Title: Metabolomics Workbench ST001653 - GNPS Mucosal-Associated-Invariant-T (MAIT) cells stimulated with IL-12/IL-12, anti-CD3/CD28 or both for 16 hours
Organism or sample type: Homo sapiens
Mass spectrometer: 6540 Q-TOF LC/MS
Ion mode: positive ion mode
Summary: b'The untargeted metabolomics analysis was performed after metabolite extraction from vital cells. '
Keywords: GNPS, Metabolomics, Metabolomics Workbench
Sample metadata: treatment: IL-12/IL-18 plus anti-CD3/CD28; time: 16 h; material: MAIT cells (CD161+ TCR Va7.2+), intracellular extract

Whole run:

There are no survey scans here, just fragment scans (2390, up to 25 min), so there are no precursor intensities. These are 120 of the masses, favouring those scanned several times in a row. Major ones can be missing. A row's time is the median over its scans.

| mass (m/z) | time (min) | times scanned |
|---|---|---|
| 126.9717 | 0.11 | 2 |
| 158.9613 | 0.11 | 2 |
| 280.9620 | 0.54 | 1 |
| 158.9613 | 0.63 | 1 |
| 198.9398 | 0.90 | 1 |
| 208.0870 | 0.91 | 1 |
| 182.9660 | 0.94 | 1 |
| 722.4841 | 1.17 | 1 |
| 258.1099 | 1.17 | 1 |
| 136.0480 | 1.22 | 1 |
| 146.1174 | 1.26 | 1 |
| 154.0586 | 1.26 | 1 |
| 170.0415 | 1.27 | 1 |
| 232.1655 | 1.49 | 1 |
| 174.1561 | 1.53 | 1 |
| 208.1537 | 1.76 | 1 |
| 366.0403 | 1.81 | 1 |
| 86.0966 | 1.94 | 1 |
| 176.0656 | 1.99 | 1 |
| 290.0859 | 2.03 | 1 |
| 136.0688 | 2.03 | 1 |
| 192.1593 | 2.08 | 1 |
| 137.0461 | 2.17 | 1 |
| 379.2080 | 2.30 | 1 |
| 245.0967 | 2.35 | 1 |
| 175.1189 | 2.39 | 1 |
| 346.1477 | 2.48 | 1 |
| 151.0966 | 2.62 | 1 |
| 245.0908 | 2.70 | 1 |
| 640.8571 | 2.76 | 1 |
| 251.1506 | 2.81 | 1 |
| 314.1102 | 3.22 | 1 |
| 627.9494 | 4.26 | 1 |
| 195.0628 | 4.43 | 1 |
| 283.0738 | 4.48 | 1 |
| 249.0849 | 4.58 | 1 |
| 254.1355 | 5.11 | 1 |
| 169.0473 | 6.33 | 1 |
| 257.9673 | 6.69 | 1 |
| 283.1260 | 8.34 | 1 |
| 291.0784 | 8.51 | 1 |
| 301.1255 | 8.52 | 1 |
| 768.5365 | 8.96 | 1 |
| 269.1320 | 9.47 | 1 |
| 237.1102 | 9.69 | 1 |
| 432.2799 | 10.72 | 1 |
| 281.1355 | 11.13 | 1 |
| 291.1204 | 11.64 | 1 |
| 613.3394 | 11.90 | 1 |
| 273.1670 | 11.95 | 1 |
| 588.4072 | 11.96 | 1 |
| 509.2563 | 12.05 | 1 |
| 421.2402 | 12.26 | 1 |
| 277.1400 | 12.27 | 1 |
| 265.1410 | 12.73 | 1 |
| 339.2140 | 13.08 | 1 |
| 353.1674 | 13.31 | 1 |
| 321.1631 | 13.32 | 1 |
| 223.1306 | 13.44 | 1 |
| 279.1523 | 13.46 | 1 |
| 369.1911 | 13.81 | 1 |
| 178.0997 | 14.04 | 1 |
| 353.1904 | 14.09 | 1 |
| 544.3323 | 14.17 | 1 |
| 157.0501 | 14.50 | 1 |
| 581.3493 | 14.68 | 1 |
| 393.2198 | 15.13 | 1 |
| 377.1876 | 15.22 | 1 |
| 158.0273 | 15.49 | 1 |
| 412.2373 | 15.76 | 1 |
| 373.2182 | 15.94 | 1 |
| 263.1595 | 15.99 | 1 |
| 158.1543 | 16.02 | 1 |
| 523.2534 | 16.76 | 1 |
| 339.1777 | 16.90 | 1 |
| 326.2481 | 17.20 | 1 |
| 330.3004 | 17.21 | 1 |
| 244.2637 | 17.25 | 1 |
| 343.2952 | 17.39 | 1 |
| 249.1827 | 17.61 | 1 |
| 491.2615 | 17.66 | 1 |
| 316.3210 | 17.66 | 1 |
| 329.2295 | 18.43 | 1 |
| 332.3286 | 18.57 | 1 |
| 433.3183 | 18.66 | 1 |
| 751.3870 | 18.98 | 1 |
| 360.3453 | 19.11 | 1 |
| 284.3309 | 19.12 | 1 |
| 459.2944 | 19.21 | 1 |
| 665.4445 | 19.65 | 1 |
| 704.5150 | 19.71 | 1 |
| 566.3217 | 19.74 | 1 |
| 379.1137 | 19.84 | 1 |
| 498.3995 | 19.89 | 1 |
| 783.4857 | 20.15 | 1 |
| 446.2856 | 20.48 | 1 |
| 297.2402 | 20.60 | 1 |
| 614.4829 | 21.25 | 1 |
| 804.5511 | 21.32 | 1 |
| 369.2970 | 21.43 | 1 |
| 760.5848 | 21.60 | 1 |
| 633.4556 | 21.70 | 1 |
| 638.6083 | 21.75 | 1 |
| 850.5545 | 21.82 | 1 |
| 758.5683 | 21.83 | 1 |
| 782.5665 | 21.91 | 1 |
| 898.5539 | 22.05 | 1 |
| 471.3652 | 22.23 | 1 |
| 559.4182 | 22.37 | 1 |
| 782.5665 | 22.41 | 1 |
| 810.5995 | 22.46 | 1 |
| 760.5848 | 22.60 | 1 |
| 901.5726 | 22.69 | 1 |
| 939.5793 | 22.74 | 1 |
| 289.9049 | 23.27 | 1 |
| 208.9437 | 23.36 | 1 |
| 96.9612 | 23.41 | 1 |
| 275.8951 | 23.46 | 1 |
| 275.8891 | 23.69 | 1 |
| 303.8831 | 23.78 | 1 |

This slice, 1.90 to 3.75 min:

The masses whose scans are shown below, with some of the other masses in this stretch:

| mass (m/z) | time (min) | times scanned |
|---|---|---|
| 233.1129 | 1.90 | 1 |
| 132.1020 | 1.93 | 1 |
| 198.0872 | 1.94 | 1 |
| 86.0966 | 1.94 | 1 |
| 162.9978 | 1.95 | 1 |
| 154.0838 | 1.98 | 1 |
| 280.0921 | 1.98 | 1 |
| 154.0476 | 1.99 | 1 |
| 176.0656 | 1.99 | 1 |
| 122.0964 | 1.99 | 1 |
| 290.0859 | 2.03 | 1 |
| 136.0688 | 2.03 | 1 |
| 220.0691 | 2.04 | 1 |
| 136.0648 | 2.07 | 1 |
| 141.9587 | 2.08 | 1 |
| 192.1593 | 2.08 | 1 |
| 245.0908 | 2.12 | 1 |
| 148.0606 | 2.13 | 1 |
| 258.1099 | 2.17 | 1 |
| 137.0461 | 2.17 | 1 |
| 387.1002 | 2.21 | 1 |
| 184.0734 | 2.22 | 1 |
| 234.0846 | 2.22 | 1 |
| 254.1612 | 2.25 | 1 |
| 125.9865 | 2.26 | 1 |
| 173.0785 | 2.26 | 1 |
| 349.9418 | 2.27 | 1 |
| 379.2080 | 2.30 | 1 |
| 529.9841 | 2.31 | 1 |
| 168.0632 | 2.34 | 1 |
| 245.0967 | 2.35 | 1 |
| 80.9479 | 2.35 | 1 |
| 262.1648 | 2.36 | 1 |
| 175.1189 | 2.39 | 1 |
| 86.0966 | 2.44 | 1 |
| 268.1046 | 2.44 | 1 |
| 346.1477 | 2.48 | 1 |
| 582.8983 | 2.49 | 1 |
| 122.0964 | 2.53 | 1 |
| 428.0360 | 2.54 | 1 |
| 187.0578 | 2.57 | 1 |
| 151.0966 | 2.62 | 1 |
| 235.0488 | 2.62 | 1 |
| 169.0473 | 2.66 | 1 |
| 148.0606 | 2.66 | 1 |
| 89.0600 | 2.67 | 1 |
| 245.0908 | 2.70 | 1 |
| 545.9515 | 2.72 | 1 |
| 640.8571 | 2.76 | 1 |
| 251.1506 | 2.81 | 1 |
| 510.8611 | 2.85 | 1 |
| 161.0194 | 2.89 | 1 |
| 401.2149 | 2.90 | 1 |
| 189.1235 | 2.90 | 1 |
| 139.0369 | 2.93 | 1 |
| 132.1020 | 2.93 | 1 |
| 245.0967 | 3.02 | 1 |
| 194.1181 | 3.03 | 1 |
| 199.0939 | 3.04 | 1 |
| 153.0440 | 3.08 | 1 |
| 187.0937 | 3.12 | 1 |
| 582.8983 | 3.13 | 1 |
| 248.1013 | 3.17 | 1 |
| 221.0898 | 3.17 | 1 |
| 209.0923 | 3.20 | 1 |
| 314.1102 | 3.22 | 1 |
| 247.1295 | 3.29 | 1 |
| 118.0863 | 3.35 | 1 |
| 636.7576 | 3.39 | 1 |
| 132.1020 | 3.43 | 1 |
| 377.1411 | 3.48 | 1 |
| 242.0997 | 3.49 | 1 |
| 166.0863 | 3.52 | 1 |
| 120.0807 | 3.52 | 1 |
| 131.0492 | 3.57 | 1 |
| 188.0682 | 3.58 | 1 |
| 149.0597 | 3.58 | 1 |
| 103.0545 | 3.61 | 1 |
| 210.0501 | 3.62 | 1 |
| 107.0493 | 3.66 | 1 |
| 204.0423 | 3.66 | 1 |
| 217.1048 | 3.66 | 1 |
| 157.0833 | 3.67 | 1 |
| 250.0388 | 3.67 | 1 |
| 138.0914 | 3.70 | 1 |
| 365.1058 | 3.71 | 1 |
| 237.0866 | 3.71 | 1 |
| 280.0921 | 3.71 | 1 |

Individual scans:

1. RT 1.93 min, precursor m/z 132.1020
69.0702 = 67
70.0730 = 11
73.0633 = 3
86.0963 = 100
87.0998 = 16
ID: [M+H]+ of C6H13NO2; a weak lead is Isoleucine, CCC(C)C(N)C(=O)O or something close to it. Confidence 0.56. Likely class: Carboxylic acids and derivatives.
Peak formulas, by exact mass: m/z 69.0702 C5H9+ loss of CH5NO2; m/z 86.0963 C5H12N+ loss of CH2O2

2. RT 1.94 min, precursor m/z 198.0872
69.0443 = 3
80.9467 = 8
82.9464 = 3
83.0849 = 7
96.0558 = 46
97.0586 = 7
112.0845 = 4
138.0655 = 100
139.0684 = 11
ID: C8H12N3O3+; most likely C8H11N3O3 as [M+H]+. No structure assigned. Confidence 0.97.
Possible structures for C8H11N3O3 [M+H]+ (probability): 3-(2-acetamido-1H-imidazol-5-yl)propanoic acid, CC(=O)Nc1ncc(CCC(=O)O)[nH]1 19%; CC(=O)Nc1nc[nH]c1CCC(=O)O (in silico) 3%; something else 78%
Peak formulas, by exact mass: m/z 83.0849 C6H11+; m/z 96.0558 C4H6N3+; m/z 138.0655 C6H8N3O+ loss of C2H4O2

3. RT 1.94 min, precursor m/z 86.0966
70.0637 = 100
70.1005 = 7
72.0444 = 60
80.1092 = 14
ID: Composition C5H12N+; not identified further.

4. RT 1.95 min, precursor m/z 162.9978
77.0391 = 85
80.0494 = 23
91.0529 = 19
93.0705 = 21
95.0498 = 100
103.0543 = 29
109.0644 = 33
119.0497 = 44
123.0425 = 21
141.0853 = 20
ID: No confident match or formula.

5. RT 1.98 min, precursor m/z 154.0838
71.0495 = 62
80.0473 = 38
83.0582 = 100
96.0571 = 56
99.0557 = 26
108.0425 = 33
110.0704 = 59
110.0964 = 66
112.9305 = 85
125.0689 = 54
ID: Elutes with scan 1, and together they fit one molecule, C6H13NO2, as [M+H]+ there and [M+Na]+ here. The ion is then C6H13NNaO2+.

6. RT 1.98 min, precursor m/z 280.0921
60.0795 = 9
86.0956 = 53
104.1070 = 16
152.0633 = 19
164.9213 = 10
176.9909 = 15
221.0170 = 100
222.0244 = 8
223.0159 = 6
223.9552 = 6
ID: Tentatively Glycero-3-phosphocholine, C[N+](C)(C)CCOP(=O)([O-])OCC(O)CO (C8H20NO6P, [M+Na]+).

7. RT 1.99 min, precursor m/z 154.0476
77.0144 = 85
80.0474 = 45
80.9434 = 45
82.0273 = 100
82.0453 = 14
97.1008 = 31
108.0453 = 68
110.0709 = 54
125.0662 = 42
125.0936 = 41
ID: Precursor loses C2H2O3 to 80.0474.

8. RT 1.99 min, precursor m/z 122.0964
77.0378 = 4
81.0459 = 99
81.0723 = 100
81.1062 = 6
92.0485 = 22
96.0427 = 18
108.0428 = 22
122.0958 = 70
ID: Tentative composition C8H12N+. Much of the strong signal is not assigned to this ion.

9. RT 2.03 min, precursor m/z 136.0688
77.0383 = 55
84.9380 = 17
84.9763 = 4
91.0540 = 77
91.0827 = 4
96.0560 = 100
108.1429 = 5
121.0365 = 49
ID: No annotation.

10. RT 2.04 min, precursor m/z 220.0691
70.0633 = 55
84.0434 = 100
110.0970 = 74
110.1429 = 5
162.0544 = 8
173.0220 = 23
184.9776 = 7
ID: Tentative composition C8H11N3NaO3+. Another ion of the same compound would help confirm this.

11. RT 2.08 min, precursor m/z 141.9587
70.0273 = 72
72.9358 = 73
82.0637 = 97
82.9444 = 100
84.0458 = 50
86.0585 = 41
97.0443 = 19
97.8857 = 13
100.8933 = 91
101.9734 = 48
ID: Likely inorganic or metal-containing ion. This scan alone may not settle the call. Confidence 0.76.

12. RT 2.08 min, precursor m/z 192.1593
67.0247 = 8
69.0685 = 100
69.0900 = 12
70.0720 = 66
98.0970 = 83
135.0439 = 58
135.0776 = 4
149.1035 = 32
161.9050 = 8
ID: Composition C9H22NO3+; not identified further.

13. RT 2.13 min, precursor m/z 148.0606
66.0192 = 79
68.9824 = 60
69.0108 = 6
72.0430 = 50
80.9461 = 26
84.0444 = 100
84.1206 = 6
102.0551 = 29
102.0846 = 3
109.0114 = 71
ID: Composition C5H10NO4+; not identified further. Confidence 1.00.
Peak formulas, by exact mass: m/z 84.0444 C4H6NO+ loss of CH2O2 + H2O; m/z 102.0551 C4H8NO2+ loss of CH2O2

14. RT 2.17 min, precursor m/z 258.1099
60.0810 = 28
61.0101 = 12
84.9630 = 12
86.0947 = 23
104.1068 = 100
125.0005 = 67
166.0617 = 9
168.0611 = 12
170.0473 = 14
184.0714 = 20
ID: Composition C8H21NO6P+; not identified further. Confidence 0.94. Likely class: Glycerophospholipids. This scan alone may not settle the call.
Peak formulas, by exact mass: m/z 60.0810 C3H10N+; m/z 104.1068 C5H14NO+; m/z 125.0005 C2H6O4P+

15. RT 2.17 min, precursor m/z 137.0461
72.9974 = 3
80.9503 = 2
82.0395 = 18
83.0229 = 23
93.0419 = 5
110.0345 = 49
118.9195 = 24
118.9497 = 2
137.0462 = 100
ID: C5H5N4O+; most likely C5H4N4O as [M+H]+. No structure assigned. Confidence 0.94.
Possible structures for C5H4N4O [M+H]+ (probability): Allopurinol, Oc1ncnc2n[nH]cc12 30%; something else 70%
Peak formulas, by exact mass: m/z 82.0395 C3H4N3+ loss of C2HNO; m/z 110.0345 C4H4N3O+ loss of HCN; m/z 137.0462 C5H5N4O+ precursor

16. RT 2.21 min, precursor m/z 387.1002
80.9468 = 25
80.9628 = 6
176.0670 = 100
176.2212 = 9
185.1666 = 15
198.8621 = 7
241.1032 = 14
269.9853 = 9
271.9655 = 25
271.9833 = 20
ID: Formula candidates: C13H20N2NaO10+ 0.11; C11H23N4O7S2+ 0.09.

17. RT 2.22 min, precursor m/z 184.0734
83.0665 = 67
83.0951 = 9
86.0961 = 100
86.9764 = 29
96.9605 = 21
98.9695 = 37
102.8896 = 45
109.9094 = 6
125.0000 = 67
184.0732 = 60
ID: Composition C5H15NO4P+; not identified further.

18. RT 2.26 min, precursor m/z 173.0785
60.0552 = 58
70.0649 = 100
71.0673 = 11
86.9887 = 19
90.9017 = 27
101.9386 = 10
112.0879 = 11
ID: Likely inorganic or metal-containing ion. This scan alone may not settle the call. Confidence 0.78.

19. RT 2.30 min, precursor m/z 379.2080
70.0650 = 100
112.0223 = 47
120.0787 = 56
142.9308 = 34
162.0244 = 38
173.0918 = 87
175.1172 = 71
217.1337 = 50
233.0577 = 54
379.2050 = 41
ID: Tentative composition C17H27N6O4+. Confidence 0.87.
Possible structures for C17H26N6O4 [M+H]+ (probability): Gly-Phe-Arg, NCC(=O)NC(Cc1ccccc1)C(=O)NC(CCCN=C(N)N)C(=O)O 20%; Phe-Gly-Arg, NC(N)=NCCCC(NC(=O)CNC(=O)C(N)Cc1ccccc1)C(=O)O 17%; Phe-Arg-Gly, NC(N)=NCCCC(NC(=O)C(N)Cc1ccccc1)C(=O)NCC(=O)O 12%; Arg-Phe-Gly, NC(N)=NCCCC(N)C(=O)NC(Cc1ccccc1)C(=O)NCC(=O)O 6%; Arg-Gly-Phe, NC(N)=NCCCC(N)C(=O)NCC(=O)NC(Cc1ccccc1)C(=O)O 4%; something else 41%
Peak formulas, by exact mass: m/z 70.0650 C4H8N+; m/z 173.0918 C7H13N2O3+; m/z 217.1337 C13H17N2O+; m/z 379.2050 C17H27N6O4+ precursor

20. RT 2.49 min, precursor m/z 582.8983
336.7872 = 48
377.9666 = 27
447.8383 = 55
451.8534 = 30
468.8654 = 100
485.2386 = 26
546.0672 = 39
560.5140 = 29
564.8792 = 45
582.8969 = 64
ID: Likely inorganic or metal-containing ion. Confidence 0.65.

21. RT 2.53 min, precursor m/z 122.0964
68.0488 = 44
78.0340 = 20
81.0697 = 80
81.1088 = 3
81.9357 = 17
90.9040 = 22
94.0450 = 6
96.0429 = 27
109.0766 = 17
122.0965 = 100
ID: Composition C8H12N+; not identified further. Confidence 0.94.
Peak formulas, by exact mass: m/z 68.0488 C4H6N+ loss of C4H6; m/z 78.0340 C5H4N+ loss of C3H8; m/z 81.0697 C6H9+ loss of C2H3N; m/z 122.0965 C8H12N+ precursor

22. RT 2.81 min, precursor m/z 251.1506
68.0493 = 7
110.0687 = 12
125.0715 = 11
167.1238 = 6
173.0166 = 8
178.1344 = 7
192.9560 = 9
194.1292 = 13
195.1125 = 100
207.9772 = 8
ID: Low-mass fragments fit 125.0715 C6H9N2O+, 68.0493 C4H6N+. Formula candidates: C12H19N4O2+ 0.22.

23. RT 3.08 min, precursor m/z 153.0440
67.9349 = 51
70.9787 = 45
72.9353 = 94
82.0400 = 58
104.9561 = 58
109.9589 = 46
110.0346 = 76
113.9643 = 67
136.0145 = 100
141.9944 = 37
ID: No annotation.

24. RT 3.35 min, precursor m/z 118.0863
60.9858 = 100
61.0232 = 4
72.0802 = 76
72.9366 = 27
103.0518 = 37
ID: Composition C5H12NO2+; not identified further. May be an in-source fragment. Much of the strong signal is not assigned to this ion.

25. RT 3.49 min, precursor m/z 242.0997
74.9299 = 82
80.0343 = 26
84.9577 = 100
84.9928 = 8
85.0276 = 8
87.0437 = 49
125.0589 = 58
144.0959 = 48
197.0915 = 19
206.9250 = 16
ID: Low-mass fragments fit 87.0437 C4H7O2+, 85.0276 C4H5O2+.

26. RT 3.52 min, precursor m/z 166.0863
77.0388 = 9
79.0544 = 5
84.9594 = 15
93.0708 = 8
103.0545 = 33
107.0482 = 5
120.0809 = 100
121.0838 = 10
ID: [M+H]+ of Phenylalanine (C9H11NO2); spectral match. NC(Cc1ccccc1)C(=O)O. Belongs to Carboxylic acids and derivatives.
Peak formulas, by exact mass: m/z 77.0388 C6H5+ phenyl; m/z 79.0544 C6H7+ (piece *c1ccccc1); m/z 93.0708 C7H9+ (piece *Cc1ccccc1); m/z 103.0545 C8H7+ loss of CH5NO2; m/z 107.0482 C7H7O+ loss of C2H5NO; m/z 120.0809 C8H10N+ phenylalanine immonium

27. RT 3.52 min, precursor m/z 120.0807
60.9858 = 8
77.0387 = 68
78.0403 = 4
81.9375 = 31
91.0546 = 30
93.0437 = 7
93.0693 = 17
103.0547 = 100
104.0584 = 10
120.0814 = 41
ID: Composition C8H10N+; not identified further. May be an in-source fragment. Confidence 1.00.
Peak formulas, by exact mass: m/z 77.0387 C6H5+ loss of C2H5N; m/z 91.0546 C7H7+ loss of CH3N; m/z 93.0693 C7H9+ loss of HCN; m/z 103.0547 C8H7+ loss of NH3; m/z 120.0814 C8H10N+ precursor

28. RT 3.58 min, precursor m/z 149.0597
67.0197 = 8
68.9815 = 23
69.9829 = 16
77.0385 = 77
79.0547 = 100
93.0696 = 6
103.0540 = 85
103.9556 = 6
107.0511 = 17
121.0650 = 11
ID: C9H9O2+; most likely C9H8O2 as [M+H]+. No structure assigned. Confidence 0.91.
Peak formulas, by exact mass: m/z 77.0385 C6H5+ loss of C3H4O2; m/z 79.0547 C6H7+ loss of C3H2O2; m/z 93.0696 C7H9+ loss of C2O2; m/z 103.0540 C8H7+ loss of CH2O2; m/z 121.0650 C8H9O+ loss of CO

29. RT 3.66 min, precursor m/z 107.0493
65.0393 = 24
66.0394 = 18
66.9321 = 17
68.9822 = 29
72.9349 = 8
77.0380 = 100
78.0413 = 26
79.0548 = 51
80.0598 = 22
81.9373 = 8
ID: Tentative composition C7H7O+. This scan alone may not settle the call. Confidence 0.79.
Peak formulas, by exact mass: m/z 65.0393 C5H5+ loss of C2H2O; m/z 77.0380 C6H5+ loss of CH2O; m/z 79.0548 C6H7+ loss of CO

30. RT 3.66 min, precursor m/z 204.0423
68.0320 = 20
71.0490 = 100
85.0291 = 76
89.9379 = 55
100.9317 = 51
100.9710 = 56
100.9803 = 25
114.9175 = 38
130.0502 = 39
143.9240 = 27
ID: Tentative composition C9H11KNO2+. Another ion of the same compound would help confirm this. Much of the strong signal is not assigned to this ion.

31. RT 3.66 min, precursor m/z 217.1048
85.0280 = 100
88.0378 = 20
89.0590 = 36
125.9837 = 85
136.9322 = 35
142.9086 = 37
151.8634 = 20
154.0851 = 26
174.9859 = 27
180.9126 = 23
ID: Low-mass fragments fit 89.0590 C4H9O2+, 85.0280 C4H5O2+. Often a marker: 89.0590 (polyethylene glycol unit); isomers are possible.

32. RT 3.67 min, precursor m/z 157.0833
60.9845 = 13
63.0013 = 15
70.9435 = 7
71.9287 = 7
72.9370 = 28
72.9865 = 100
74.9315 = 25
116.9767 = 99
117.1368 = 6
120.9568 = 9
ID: Likely inorganic or metal-containing ion. Confidence 0.80.

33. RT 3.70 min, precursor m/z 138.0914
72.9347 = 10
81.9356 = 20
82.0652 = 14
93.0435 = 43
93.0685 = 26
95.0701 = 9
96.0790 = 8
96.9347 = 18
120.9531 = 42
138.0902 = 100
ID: C8H12NO+; most likely C8H11NO as [M+H]+. No structure assigned.

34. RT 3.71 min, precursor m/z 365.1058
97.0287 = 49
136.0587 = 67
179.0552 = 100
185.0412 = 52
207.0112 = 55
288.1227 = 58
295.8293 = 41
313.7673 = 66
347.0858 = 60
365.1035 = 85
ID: Tentative composition C12H22NaO11+.

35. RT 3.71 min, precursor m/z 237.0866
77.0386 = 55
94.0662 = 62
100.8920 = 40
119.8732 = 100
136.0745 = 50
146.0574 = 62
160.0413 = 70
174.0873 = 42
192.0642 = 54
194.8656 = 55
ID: Tentative composition C11H13N2O4+. Much of the strong signal is not assigned to this ion.

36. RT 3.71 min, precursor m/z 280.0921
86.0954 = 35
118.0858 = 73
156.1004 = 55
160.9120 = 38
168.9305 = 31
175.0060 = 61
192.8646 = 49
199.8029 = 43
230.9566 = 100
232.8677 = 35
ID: Low-mass fragments fit 118.0858 C5H12NO2+.

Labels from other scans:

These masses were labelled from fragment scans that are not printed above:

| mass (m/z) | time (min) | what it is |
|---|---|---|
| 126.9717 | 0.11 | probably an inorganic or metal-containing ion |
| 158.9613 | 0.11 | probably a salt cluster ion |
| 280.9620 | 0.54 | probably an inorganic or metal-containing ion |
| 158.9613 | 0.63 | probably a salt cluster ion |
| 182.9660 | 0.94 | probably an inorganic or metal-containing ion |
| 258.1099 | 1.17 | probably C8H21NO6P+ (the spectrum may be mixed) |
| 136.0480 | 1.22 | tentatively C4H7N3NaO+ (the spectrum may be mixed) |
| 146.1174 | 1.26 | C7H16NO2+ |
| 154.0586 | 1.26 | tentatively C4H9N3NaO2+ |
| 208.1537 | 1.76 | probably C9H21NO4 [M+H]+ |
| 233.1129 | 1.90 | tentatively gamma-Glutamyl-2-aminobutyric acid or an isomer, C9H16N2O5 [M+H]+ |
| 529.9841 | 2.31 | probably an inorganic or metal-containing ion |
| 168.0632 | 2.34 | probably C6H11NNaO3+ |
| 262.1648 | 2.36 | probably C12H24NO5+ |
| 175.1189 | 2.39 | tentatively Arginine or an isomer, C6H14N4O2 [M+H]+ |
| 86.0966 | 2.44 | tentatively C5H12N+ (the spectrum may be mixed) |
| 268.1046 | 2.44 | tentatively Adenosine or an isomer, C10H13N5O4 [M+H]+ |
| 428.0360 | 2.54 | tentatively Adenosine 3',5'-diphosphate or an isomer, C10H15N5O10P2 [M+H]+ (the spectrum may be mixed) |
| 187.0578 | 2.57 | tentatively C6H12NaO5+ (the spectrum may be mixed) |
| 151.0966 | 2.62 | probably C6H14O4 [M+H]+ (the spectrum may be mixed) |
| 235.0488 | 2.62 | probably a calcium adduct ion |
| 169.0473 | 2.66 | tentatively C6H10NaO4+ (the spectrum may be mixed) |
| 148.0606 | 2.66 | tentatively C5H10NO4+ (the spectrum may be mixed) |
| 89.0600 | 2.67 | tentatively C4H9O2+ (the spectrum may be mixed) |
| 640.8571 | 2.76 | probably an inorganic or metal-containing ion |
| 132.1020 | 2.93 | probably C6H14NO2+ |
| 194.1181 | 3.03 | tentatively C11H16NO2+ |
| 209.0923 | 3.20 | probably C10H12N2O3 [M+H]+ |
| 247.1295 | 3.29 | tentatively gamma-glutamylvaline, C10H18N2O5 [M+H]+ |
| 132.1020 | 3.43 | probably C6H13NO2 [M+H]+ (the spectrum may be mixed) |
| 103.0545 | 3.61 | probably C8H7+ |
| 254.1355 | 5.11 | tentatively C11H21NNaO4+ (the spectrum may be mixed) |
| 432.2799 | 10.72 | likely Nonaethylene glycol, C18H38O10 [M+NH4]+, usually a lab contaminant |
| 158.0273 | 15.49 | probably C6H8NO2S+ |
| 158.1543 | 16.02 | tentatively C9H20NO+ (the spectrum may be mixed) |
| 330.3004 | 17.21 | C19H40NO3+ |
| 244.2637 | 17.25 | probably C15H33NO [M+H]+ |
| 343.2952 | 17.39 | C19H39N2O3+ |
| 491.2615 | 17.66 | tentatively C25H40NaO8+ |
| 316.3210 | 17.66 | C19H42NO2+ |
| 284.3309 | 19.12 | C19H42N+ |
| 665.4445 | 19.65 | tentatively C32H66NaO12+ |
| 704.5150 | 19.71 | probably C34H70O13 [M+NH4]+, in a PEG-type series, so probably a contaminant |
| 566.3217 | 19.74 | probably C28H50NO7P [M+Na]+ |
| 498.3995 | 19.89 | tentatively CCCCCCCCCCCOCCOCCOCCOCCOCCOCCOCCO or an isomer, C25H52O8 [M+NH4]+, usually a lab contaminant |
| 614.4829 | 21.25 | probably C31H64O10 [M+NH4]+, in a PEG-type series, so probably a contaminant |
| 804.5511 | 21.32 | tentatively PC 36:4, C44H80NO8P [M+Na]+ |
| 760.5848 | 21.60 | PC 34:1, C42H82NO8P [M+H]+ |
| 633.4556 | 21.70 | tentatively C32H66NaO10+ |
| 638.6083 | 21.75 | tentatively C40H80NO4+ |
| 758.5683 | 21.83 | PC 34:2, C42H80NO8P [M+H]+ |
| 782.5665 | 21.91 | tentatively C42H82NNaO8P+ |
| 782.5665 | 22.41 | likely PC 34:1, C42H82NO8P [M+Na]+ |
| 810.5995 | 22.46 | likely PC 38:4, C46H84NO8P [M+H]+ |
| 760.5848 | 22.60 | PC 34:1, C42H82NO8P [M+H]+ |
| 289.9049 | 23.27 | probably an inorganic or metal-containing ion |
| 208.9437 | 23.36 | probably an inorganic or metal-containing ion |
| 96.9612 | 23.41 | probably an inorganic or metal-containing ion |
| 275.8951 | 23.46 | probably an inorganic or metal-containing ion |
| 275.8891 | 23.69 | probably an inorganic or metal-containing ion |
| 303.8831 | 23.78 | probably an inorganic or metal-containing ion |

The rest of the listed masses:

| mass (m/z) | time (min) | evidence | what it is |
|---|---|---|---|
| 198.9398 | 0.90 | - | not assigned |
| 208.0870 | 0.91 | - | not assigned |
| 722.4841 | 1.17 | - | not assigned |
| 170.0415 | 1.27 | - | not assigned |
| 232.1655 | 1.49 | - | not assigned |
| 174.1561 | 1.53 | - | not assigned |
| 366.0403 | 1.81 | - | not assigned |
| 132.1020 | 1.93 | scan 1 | tentatively Isoleucine or an isomer, C6H13NO2 [M+H]+ |
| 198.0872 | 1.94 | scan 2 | probably C8H11N3O3 [M+H]+ |
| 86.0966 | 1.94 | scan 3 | probably C5H12N+ |
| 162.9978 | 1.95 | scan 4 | not assigned |
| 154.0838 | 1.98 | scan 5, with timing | probably [M+Na]+ of the molecule that gives 132.1020 (tentatively Isoleucine or an isomer) |
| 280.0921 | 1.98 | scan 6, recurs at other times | tentatively Glycero-3-phosphocholine, C8H20NO6P [M+Na]+ (perhaps background, or a peak's tail) |
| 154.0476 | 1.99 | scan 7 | not assigned |
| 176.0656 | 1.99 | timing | probably [M+2Na-H]+ of the molecule that gives 132.1020 (tentatively Isoleucine or an isomer) |
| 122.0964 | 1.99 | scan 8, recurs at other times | tentatively C8H12N+ (the spectrum may be mixed) (perhaps background, or a peak's tail) |
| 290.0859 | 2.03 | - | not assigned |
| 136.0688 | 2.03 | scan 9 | not assigned |
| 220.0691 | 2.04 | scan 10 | tentatively C8H11N3NaO3+ |
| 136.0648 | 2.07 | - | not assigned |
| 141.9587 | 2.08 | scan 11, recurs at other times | probably an inorganic or metal-containing ion (perhaps background, or a peak's tail) |
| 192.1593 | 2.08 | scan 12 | probably C9H22NO3+ |
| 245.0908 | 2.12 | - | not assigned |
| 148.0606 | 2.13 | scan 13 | C5H10NO4+ |
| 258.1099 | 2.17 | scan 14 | probably C8H21NO6P+ |
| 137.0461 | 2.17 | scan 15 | probably C5H4N4O [M+H]+ |
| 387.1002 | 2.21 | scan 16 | not assigned |
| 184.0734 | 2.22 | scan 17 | probably C5H15NO4P+ |
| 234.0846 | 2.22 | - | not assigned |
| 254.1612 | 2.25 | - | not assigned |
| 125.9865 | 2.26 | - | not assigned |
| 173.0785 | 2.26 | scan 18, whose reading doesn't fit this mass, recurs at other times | not assigned (perhaps background, or a peak's tail) |
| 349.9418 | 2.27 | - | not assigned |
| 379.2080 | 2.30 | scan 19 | tentatively C17H27N6O4+ |
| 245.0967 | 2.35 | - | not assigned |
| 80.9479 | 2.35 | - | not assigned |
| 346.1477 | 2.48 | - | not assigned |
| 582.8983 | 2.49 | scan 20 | probably an inorganic or metal-containing ion |
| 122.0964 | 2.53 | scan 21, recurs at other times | C8H12N+ (perhaps background, or a peak's tail) |
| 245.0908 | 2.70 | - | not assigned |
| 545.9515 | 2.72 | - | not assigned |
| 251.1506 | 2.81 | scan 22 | not assigned |
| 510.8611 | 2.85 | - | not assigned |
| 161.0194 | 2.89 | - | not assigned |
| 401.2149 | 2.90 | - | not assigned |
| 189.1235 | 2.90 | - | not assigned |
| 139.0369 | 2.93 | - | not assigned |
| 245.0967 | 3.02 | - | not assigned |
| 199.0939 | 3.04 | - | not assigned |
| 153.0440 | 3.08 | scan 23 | not assigned |
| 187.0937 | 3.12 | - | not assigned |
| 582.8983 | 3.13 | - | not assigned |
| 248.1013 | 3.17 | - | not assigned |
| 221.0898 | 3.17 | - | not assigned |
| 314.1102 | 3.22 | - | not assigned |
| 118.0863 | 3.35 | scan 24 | probably C5H12NO2+ (the spectrum may be mixed) |
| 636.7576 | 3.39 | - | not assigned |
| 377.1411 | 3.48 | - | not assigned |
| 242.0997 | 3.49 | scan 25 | not assigned |
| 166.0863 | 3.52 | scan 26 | putatively Phenylalanine, C9H11NO2 [M+H]+ |
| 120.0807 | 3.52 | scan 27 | C8H10N+ |
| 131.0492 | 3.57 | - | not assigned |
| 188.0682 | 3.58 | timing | probably [M+Na]+ of the molecule that gives 166.0863 (putatively Phenylalanine) |
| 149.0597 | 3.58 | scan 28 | probably C9H8O2 [M+H]+ |
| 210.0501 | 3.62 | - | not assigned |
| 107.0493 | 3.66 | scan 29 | tentatively C7H7O+ |
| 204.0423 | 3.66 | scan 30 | tentatively C9H11KNO2+ (the spectrum may be mixed) |
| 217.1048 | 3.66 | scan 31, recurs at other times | not assigned (perhaps background, or a peak's tail) |
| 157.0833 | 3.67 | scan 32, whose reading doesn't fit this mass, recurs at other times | not assigned (perhaps background, or a peak's tail) |
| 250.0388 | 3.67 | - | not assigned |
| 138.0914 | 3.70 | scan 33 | probably C8H11NO [M+H]+ |
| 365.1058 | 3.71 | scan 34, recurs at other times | tentatively C12H22NaO11+ (perhaps background, or a peak's tail) |
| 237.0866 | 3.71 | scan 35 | tentatively C11H13N2O4+ (the spectrum may be mixed) |
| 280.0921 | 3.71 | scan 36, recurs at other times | not assigned (perhaps background, or a peak's tail) |
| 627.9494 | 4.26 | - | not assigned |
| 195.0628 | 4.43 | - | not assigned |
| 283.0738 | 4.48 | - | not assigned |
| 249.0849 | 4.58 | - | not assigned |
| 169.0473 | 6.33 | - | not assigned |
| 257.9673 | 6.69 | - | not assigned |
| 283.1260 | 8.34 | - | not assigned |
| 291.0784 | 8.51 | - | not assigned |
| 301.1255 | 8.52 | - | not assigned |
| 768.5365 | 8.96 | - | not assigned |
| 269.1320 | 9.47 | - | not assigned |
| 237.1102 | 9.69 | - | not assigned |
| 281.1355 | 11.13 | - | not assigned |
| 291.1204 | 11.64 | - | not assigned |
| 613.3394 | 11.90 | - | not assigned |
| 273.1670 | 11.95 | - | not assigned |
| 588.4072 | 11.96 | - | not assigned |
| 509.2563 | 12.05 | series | likely an ethoxylated polymer, one of a series 44.026 Da apart in neutral mass |
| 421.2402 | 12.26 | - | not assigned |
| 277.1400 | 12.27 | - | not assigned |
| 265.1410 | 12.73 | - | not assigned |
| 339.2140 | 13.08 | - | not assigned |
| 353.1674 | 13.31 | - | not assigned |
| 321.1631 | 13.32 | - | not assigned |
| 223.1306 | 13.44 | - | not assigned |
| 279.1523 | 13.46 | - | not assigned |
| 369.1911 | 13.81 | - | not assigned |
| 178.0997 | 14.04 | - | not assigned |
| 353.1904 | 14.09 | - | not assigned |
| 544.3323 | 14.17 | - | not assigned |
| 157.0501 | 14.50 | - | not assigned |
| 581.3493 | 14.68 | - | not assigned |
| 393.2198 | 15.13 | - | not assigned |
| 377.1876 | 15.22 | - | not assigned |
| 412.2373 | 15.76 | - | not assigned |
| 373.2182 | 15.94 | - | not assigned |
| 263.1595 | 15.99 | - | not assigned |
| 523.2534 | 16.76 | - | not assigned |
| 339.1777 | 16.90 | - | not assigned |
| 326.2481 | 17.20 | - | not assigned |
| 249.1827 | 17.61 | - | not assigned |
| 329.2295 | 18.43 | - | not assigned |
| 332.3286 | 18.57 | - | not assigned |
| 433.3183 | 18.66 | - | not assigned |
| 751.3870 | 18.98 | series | likely an ethoxylated polymer, one of a series 44.026 Da apart in neutral mass |
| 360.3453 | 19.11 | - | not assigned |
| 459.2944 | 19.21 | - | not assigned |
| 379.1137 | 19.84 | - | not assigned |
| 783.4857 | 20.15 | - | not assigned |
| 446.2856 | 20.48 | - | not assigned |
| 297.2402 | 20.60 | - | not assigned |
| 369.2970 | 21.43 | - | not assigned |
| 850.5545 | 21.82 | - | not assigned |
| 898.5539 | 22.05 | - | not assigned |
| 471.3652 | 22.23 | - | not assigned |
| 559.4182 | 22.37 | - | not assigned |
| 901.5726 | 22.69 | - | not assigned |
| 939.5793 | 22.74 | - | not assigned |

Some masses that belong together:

- At 1.93 min, 3 masses probably come from one molecule, tentatively Isoleucine or an isomer (C6H13NO2): 132.1020 [M+H]+, 154.0838 [M+Na]+ and 176.0656 [M+2Na-H]+.
- At 3.52 min, 2 masses probably come from one molecule, putatively Phenylalanine (C9H11NO2): 166.0863 [M+H]+ and 188.0682 [M+Na]+.